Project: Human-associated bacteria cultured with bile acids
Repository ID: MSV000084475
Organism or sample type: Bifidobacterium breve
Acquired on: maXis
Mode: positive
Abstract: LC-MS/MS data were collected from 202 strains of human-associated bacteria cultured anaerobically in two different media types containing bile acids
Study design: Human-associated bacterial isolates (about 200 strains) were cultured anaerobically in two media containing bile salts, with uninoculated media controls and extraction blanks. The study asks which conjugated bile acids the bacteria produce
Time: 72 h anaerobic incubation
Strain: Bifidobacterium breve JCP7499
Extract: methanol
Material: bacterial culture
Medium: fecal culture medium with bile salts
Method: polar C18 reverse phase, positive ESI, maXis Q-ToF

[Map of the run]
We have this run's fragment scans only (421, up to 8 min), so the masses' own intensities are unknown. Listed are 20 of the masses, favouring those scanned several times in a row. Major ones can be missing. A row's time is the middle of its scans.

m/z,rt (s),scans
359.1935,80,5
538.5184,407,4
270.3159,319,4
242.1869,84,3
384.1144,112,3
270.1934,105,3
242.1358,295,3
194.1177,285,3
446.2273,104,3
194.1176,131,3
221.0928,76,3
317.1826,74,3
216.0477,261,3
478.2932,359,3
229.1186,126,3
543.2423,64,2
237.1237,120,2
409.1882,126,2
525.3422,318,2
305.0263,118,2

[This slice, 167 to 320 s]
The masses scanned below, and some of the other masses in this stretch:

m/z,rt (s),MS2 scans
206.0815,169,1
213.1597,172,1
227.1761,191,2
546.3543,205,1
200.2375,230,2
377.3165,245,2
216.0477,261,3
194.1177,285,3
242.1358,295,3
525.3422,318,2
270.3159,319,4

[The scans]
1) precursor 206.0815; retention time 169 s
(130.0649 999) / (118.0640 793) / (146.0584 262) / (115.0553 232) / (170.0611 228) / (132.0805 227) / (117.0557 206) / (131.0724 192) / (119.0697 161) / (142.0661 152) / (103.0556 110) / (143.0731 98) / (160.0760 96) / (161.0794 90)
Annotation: C11H11NO3, seen as [M+H]+. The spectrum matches Indolelactic acid, O=C(O)C(O)Cc1c[nH]c2ccccc12 (MSI level 2).
Peak assignments:
  160.0760: C10H10NO+
  132.0805: C9H10N+ (*Cc1c[nH]c2ccccc12)
  131.0724: C9H9N+•
  130.0649: C9H8N+ indolylmethyl (quinolinium)
  118.0640: C8H8N+ (*c1c[nH]c2ccccc12)

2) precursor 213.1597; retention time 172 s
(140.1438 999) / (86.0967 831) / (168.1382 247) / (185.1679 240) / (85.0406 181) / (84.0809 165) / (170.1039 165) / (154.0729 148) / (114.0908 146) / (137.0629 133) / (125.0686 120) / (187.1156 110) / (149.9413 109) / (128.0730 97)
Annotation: Composition C11H21N2O2+; not identified further. Confidence 0.95. Likely class: Carboxylic acids and derivatives.
Peak assignments:
  168.1382: C10H18NO+
  140.1438: C9H18N+
  114.0908: C6H12NO+
  86.0967: C5H12N+
  84.0809: C5H10N+

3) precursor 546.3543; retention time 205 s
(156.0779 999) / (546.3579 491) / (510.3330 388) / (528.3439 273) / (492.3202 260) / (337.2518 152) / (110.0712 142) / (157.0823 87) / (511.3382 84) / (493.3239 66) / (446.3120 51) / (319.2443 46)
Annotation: Tentative: His-CA (C30H47N3O6, [M+H]+), CC(CCC(=O)NC(Cc1c[nH]cn1)C(=O)O)C1CCC2C3C(O)CC4CC(O)CCC4(C)C3CC(O)C12C, or a close isomer. Alternative with the same formula: His-bMCA (CC(CCC(=O)NC(Cc1c[nH]cn1)C(=O)O)C1CCC2C3C(O)C(O)C4CC(O)CCC4(C)C3CCC12C).
Peak assignments:
  546.3579: precursor
  528.3439: C30H46N3O5+
  510.3330: C30H44N3O4+
  492.3202: C30H42N3O3+
  337.2518: C24H33O+
  110.0712: C5H8N3+

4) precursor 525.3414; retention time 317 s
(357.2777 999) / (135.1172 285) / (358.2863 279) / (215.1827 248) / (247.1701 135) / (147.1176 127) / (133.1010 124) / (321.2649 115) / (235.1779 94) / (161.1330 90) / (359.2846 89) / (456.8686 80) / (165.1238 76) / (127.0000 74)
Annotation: Composition C29H49O8+; not identified further. Confidence 0.95.
Peak assignments:
  358.2863: C24H38O2+•
  357.2777: C24H37O2+
  321.2649: C17H37O5+
  247.1701: C16H23O2+
  161.1330: C12H17+
  147.1176: C11H15+
  135.1172: C10H15+
  133.1010: C10H13+

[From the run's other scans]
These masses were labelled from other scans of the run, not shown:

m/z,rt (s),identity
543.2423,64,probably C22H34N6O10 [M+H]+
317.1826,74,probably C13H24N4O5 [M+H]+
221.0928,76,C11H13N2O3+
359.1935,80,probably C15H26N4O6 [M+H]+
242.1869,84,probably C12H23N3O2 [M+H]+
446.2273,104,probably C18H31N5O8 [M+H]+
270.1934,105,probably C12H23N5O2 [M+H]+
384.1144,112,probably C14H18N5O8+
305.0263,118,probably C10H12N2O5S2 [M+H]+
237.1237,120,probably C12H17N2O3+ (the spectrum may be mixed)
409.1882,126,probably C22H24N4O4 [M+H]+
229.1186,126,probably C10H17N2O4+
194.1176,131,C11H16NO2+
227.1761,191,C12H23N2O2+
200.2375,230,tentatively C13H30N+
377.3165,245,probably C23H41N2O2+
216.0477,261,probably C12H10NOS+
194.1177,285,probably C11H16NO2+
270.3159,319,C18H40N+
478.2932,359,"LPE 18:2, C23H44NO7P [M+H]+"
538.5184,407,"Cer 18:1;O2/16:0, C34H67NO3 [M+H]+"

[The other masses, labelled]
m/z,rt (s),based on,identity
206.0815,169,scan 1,"putatively Indolelactic acid, C11H11NO3 [M+H]+"
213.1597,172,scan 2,C11H21N2O2+
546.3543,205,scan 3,"tentatively His-CA or an isomer, C30H47N3O6 [M+H]+"
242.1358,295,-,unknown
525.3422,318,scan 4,C29H49O8+